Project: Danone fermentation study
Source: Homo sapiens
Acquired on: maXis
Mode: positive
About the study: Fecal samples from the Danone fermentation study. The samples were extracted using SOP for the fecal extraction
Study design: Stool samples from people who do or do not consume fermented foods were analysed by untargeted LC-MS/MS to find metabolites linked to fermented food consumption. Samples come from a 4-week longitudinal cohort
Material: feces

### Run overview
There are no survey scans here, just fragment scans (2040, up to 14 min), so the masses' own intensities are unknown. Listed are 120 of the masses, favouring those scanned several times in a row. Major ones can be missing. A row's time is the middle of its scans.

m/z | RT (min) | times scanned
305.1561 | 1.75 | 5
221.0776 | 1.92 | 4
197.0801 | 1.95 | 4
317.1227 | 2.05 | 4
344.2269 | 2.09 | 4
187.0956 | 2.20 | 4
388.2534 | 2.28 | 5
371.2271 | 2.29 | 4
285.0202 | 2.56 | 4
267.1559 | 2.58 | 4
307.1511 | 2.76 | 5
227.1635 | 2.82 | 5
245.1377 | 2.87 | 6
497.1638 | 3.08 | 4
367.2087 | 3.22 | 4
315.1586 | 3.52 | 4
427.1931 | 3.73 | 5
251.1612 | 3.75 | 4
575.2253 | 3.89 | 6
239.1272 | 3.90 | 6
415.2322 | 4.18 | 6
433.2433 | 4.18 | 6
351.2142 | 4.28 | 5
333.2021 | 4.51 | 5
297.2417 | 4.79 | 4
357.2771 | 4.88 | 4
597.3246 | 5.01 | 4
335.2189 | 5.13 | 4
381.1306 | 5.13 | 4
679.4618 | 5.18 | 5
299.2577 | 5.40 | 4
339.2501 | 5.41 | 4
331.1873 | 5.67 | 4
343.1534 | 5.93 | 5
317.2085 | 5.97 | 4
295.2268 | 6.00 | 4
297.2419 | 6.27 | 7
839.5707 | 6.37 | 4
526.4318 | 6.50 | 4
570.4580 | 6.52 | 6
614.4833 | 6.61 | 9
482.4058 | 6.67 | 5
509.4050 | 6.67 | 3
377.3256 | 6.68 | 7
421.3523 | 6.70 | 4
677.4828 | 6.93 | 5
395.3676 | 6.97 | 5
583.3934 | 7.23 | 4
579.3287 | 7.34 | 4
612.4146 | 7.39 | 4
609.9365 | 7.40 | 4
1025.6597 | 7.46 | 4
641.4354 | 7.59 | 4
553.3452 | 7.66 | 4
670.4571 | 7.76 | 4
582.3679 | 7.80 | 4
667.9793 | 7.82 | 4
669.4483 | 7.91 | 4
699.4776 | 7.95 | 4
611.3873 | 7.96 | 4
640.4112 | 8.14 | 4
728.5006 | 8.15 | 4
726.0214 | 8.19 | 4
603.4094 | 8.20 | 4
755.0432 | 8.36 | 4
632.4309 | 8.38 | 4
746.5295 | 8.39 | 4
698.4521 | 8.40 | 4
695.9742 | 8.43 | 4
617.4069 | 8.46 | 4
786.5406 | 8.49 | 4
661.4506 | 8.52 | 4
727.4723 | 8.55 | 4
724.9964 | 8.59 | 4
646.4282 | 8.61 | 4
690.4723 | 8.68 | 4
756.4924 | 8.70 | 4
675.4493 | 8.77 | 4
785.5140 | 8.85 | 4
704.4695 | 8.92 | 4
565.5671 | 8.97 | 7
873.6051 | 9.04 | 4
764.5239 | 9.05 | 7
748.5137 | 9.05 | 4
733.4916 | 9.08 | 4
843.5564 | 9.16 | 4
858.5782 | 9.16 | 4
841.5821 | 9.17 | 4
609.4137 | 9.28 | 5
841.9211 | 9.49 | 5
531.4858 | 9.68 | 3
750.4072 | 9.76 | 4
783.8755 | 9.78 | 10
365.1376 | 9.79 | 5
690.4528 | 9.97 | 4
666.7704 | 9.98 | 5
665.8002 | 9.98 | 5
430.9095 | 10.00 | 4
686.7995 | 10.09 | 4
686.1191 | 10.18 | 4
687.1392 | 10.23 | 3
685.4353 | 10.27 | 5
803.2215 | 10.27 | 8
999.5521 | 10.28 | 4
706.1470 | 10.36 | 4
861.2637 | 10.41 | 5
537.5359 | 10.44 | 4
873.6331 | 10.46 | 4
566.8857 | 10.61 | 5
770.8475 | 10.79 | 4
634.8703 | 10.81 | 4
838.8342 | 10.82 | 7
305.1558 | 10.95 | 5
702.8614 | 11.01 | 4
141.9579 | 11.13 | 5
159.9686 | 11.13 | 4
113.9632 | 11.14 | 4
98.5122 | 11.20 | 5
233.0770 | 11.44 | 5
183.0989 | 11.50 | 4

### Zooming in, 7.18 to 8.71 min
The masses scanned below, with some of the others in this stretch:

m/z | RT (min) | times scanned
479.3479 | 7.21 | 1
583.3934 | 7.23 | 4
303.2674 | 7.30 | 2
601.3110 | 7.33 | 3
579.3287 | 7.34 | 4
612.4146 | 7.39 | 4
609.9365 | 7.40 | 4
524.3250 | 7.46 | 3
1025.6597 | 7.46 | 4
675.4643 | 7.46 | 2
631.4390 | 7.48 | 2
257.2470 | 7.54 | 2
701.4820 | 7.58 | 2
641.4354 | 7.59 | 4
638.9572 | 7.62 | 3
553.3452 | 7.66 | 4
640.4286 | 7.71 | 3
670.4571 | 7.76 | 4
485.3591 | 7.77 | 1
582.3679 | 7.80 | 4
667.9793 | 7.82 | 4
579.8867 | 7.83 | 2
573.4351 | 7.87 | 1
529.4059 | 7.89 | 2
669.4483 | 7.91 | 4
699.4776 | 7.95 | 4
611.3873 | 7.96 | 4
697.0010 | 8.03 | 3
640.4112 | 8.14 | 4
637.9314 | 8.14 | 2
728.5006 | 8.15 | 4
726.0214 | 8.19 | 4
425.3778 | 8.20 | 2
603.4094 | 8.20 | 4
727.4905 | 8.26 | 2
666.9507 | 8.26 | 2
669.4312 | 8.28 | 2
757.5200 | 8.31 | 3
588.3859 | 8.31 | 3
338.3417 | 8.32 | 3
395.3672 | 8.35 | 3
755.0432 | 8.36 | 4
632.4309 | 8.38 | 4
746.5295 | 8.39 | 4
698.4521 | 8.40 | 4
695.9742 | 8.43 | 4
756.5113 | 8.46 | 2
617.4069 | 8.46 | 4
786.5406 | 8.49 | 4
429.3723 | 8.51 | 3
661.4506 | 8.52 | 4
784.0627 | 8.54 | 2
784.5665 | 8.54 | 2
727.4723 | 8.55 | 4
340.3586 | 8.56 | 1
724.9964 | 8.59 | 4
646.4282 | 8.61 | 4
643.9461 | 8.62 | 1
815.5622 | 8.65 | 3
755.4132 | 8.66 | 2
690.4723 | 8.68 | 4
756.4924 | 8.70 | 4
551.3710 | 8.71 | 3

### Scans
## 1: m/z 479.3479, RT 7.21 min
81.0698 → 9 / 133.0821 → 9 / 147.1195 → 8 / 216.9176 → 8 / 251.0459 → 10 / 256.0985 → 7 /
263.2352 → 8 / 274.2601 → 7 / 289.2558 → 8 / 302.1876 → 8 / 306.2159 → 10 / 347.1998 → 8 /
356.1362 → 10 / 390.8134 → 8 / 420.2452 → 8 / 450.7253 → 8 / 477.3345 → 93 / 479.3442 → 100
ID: Small ions: 81.0698 C6H9+.

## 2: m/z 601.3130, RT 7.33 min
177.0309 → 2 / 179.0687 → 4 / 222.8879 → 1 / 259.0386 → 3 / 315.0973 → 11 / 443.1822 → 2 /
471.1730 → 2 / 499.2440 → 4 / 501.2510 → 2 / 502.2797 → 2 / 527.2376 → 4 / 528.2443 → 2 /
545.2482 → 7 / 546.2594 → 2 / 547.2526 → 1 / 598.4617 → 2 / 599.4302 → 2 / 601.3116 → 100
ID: Likely formula C28H51O10P ([M+Na]+, ion C28H51NaO10P+). A better scan would help confirm this.
Peak assignments: 601.3116: precursor | 545.2482: C24H43NaO10P+ (C4H8 lost) | 528.2443: C24H42NaO9P+• | 527.2376: C24H41NaO9P+ (C4H10O lost) | 471.1730: C20H33NaO9P+ | 443.1822: C19H33NaO8P+ | 179.0687: C8H12NaO3+

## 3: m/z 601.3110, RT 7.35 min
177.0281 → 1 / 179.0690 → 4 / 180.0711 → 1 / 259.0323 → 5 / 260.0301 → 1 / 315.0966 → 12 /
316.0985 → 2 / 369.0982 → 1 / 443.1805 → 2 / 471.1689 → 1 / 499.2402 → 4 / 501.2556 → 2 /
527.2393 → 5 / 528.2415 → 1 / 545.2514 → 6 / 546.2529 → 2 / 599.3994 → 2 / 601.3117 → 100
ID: Likely formula C28H51O10P ([M+Na]+, ion C28H51NaO10P+).
Peak assignments: 601.3117: precursor | 527.2393: C24H41NaO9P+ (C4H10O lost) | 501.2556: C23H43NaO8P+ | 499.2402: C23H41NaO8P+ | 443.1805: C19H33NaO8P+ | 315.0966: C12H21NaO6P+ | 179.0690: C10H11O3+ | 177.0281: C4H11NaO4P+

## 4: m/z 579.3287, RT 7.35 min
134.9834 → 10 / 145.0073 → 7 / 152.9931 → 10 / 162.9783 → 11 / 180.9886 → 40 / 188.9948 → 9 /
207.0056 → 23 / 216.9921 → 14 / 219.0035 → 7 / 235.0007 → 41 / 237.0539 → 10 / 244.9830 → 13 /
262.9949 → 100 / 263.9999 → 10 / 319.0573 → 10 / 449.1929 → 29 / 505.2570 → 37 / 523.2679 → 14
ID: Elutes with scan 2, and the two masses fit one molecule, C28H51O10P, as [M+Na]+ there and [M+H]+ here. So this ion is probably C28H52O10P+.
Peak assignments: 523.2679: C24H44O10P+ (C4H8 lost) | 505.2570: C24H42O9P+ (C4H10O lost) | 449.1929: C20H34O9P+ | 262.9949: C8H8O8P+ | 244.9830: C8H6O7P+ | 237.0539: C15H9O3+ | 235.0007: C7H8O7P+ | 207.0056: C6H8O6P+ | 188.9948: C6H6O5P+ | 180.9886: C4H6O6P+ | 162.9783: C4H4O5P+ | 134.9834: C3H4O4P+

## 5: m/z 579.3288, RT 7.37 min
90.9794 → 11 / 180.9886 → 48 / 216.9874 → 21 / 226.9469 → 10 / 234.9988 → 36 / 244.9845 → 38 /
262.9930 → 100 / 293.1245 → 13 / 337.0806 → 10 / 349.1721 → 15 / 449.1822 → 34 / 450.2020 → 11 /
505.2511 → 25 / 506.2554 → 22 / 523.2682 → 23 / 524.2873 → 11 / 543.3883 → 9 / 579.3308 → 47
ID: Comes out with scan 2, and together they fit one molecule, C28H51O10P, as [M+Na]+ there and [M+H]+ here. That would make the ion C28H52O10P+.

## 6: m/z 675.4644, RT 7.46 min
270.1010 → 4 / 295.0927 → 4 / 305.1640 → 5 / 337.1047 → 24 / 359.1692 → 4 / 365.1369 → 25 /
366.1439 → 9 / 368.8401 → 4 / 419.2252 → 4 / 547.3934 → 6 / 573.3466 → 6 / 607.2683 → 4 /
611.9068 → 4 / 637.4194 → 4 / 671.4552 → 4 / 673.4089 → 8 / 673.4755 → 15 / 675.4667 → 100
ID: The ion is C34H68NaO11+. Another ion of the same compound would help confirm this.

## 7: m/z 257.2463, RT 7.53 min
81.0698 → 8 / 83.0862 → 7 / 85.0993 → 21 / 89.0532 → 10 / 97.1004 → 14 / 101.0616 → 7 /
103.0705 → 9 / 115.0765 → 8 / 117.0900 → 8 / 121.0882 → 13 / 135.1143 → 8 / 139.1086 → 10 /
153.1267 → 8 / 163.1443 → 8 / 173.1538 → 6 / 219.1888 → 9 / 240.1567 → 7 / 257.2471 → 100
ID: Likely formula C16H32O2 ([M+H]+, ion C16H33O2+).

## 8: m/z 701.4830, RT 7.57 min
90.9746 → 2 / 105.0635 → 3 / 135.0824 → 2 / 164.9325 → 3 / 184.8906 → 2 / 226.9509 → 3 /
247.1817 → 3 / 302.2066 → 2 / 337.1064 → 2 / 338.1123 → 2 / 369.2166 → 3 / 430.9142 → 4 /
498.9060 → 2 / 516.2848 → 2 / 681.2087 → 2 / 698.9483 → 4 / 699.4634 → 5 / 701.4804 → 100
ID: Tentative composition C36H70NaO11+. A better scan would help confirm this.

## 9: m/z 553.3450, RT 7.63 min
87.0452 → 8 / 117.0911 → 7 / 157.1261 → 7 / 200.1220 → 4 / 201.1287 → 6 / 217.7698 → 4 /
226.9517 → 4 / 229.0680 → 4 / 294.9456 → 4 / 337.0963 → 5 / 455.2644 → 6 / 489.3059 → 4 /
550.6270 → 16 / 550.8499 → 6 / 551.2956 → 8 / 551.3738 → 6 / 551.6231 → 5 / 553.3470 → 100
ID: Small ions: 117.0911 C6H13O2+.

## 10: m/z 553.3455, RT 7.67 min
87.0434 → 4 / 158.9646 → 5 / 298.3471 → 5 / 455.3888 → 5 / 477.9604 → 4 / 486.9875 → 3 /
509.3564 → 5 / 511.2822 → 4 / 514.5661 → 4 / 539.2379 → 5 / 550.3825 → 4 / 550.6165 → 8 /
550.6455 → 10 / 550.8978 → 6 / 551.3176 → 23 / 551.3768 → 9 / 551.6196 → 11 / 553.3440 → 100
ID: Losses from the precursor: CO2 to 509.3564. Small ions: 87.0434 C4H7O2+.

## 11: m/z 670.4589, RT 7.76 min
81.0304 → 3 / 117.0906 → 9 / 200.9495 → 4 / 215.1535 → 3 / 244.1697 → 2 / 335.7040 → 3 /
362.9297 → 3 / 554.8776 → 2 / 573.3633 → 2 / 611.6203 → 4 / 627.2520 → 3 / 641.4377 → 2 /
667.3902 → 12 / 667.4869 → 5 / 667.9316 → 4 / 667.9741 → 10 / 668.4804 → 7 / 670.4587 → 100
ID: Unknown.

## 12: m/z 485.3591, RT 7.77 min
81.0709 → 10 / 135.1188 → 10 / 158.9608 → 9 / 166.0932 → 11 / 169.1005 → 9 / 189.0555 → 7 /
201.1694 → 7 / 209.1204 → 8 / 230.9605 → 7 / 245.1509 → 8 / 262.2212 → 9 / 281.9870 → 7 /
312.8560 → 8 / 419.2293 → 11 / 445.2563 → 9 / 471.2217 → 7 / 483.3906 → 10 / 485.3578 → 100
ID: The ion is C29H50NaO4+. Another ion of the same compound would help confirm this.

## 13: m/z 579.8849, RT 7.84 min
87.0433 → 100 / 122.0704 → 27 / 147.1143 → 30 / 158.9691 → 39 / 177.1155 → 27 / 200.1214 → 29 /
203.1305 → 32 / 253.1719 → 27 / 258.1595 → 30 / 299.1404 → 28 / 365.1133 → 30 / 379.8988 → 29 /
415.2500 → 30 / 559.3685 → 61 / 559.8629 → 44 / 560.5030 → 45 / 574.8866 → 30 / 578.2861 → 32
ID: Small ions: 122.0704 C6H8N3+, 87.0433 C4H7O2+.

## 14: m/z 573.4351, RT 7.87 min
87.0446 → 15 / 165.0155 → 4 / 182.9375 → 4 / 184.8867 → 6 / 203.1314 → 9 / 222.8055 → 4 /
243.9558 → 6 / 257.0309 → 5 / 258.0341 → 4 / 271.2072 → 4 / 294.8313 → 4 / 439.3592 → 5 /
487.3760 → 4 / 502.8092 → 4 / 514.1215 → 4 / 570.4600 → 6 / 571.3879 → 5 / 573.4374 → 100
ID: Tentative composition C32H61O8+.

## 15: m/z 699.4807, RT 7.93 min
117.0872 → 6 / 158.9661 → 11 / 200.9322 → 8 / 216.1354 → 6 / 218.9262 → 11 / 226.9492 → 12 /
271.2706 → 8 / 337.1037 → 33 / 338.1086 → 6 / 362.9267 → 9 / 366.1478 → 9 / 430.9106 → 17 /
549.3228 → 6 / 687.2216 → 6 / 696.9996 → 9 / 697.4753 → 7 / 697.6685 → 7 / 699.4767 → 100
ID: Tentative composition C40H68NaO8+. Another ion of the same compound would help confirm this.

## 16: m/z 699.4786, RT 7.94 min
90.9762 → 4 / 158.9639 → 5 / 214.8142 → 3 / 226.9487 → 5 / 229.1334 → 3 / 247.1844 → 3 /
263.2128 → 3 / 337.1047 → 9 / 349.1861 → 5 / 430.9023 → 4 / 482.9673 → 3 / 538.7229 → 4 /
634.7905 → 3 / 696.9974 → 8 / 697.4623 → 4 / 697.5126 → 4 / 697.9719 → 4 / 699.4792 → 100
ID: Tentative composition C40H68NaO8+. Another ion of the same compound would help confirm this.

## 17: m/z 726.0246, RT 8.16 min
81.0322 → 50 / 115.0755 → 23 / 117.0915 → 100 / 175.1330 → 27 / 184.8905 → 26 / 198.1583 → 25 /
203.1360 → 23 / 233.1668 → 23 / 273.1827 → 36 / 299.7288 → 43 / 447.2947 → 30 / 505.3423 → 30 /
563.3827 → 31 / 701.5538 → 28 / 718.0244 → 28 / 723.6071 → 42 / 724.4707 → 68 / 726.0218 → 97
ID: Small ions: 117.0915 C6H13O2+, 115.0755 C6H11O2+.

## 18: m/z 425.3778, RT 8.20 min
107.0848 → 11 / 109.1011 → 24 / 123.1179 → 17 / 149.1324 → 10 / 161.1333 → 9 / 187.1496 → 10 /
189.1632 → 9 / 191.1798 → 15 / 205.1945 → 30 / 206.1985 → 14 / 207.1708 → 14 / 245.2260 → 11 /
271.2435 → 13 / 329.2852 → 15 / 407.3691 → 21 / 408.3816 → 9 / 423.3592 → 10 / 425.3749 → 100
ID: The ion is C30H49O+.

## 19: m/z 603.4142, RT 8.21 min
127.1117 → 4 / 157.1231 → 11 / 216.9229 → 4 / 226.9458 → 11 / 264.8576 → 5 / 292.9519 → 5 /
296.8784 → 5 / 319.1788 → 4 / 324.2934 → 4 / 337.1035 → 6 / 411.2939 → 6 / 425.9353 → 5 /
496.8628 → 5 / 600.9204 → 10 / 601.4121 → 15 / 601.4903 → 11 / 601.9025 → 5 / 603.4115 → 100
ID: Small ions: 127.1117 C8H15O+.

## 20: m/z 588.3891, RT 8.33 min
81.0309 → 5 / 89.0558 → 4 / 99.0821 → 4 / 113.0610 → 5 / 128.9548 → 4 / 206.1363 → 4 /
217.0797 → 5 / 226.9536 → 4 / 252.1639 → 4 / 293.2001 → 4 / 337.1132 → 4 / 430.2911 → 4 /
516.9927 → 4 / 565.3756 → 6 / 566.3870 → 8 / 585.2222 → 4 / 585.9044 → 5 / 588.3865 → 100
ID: Tentative composition C34H54NO7+.

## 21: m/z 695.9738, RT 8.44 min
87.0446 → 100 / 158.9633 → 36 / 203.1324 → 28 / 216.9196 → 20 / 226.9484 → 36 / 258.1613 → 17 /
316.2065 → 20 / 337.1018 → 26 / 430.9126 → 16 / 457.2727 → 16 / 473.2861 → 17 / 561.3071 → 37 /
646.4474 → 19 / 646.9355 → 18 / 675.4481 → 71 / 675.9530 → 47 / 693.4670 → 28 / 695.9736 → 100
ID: Small ions: 87.0446 C4H7O2+.

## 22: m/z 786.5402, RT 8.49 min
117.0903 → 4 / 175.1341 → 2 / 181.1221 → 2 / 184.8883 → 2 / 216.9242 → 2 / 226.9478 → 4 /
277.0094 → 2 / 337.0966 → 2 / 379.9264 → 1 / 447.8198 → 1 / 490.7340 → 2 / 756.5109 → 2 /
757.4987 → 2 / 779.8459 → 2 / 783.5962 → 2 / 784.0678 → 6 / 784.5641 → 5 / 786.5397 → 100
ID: Tentative composition C46H77NO7P+. A better scan would help confirm this.

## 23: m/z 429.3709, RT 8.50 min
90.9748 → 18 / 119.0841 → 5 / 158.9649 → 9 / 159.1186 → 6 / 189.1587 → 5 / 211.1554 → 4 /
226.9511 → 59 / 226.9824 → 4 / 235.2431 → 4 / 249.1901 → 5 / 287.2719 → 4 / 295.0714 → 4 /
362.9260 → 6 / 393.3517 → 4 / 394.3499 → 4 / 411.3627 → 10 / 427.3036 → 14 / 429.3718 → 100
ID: The ion is C29H49O2+. A better scan would help confirm this.

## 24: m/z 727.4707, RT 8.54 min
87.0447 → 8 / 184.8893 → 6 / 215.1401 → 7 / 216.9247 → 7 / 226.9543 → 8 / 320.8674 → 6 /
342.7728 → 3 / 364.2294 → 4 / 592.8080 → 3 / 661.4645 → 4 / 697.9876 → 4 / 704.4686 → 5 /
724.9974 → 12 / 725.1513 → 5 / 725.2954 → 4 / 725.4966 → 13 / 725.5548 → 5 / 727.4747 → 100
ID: Small ions: 87.0447 C4H7O2+.

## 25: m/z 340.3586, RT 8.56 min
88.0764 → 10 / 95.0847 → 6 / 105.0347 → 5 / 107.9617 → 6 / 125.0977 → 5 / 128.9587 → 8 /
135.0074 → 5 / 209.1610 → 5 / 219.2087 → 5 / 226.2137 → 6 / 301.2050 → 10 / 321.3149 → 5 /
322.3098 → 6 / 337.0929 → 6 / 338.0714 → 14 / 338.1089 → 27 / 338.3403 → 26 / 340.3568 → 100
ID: Tentative composition C22H46NO+. A better scan would help confirm this.

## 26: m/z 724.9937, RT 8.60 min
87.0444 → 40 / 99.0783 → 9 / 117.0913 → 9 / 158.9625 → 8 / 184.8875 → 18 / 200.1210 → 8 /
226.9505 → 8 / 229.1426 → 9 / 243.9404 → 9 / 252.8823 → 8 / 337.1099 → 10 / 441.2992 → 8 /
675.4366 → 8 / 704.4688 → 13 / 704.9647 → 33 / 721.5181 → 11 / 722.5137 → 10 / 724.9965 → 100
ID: Small ions: 117.0913 C6H13O2+, 87.0444 C4H7O2+.

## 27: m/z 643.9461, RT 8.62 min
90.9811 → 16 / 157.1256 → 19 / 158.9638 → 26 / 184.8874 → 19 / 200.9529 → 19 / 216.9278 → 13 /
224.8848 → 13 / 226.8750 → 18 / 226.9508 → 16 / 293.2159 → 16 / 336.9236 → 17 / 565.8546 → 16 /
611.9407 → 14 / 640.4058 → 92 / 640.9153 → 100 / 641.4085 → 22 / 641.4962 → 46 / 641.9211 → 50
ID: Reads as inorganic or metal-containing ion.

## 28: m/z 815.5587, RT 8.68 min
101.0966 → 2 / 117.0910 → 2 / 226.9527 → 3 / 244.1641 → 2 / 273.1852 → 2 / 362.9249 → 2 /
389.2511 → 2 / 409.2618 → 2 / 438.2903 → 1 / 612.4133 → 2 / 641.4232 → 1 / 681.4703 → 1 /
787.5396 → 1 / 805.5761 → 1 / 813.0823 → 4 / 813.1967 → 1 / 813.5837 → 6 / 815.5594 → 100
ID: Small ions: 117.0910 C6H13O2+, 101.0966 C6H13O+.

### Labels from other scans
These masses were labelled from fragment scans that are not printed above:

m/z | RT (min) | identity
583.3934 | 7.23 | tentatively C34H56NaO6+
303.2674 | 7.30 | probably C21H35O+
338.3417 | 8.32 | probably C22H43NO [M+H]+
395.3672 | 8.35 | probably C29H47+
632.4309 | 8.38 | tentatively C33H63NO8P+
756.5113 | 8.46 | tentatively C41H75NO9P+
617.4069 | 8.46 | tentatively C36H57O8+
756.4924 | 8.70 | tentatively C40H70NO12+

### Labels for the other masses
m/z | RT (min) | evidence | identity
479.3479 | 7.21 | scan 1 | unassigned
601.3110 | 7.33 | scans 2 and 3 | probably C28H51O10P [M+Na]+
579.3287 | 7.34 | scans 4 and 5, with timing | probably [M+H]+ of the molecule that gives 601.3110 (C28H51O10P)
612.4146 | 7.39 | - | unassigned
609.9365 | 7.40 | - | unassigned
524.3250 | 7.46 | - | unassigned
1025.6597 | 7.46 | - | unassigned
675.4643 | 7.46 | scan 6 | probably C34H68NaO11+
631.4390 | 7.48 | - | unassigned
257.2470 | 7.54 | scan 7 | probably C16H32O2 [M+H]+
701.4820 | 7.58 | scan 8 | tentatively C36H70NaO11+
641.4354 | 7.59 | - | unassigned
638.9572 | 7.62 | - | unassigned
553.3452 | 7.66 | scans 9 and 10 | unassigned
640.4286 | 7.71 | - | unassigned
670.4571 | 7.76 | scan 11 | unassigned
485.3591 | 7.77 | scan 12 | probably C29H50NaO4+
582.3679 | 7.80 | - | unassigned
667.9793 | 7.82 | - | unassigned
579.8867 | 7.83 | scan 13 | unassigned
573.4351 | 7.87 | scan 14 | tentatively C32H61O8+
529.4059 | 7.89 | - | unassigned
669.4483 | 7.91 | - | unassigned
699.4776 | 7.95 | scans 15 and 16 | tentatively C40H68NaO8+
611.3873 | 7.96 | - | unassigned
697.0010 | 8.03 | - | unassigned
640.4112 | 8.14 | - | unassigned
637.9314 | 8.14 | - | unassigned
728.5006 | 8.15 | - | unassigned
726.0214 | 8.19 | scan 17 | unassigned
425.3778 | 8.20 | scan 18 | probably C30H49O+
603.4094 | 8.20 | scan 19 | unassigned
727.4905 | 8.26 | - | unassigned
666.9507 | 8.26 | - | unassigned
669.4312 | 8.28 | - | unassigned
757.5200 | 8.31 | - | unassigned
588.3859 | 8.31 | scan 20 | tentatively C34H54NO7+
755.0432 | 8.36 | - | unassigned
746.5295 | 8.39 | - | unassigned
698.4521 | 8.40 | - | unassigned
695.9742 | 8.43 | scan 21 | unassigned
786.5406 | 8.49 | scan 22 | tentatively C46H77NO7P+
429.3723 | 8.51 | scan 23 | probably C29H49O2+
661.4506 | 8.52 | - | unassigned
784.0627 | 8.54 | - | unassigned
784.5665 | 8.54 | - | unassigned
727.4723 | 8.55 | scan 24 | unassigned
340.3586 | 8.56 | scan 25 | tentatively C22H46NO+
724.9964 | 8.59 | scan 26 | unassigned
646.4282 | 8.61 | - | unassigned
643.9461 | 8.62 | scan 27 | probably an inorganic or metal-containing ion
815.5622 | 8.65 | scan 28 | unassigned
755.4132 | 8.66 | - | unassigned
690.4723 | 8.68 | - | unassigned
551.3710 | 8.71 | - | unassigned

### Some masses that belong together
- At 7.33 min, 2 masses probably come from one molecule, C28H51O10P: 601.3110 [M+Na]+ and 579.3287 [M+H]+.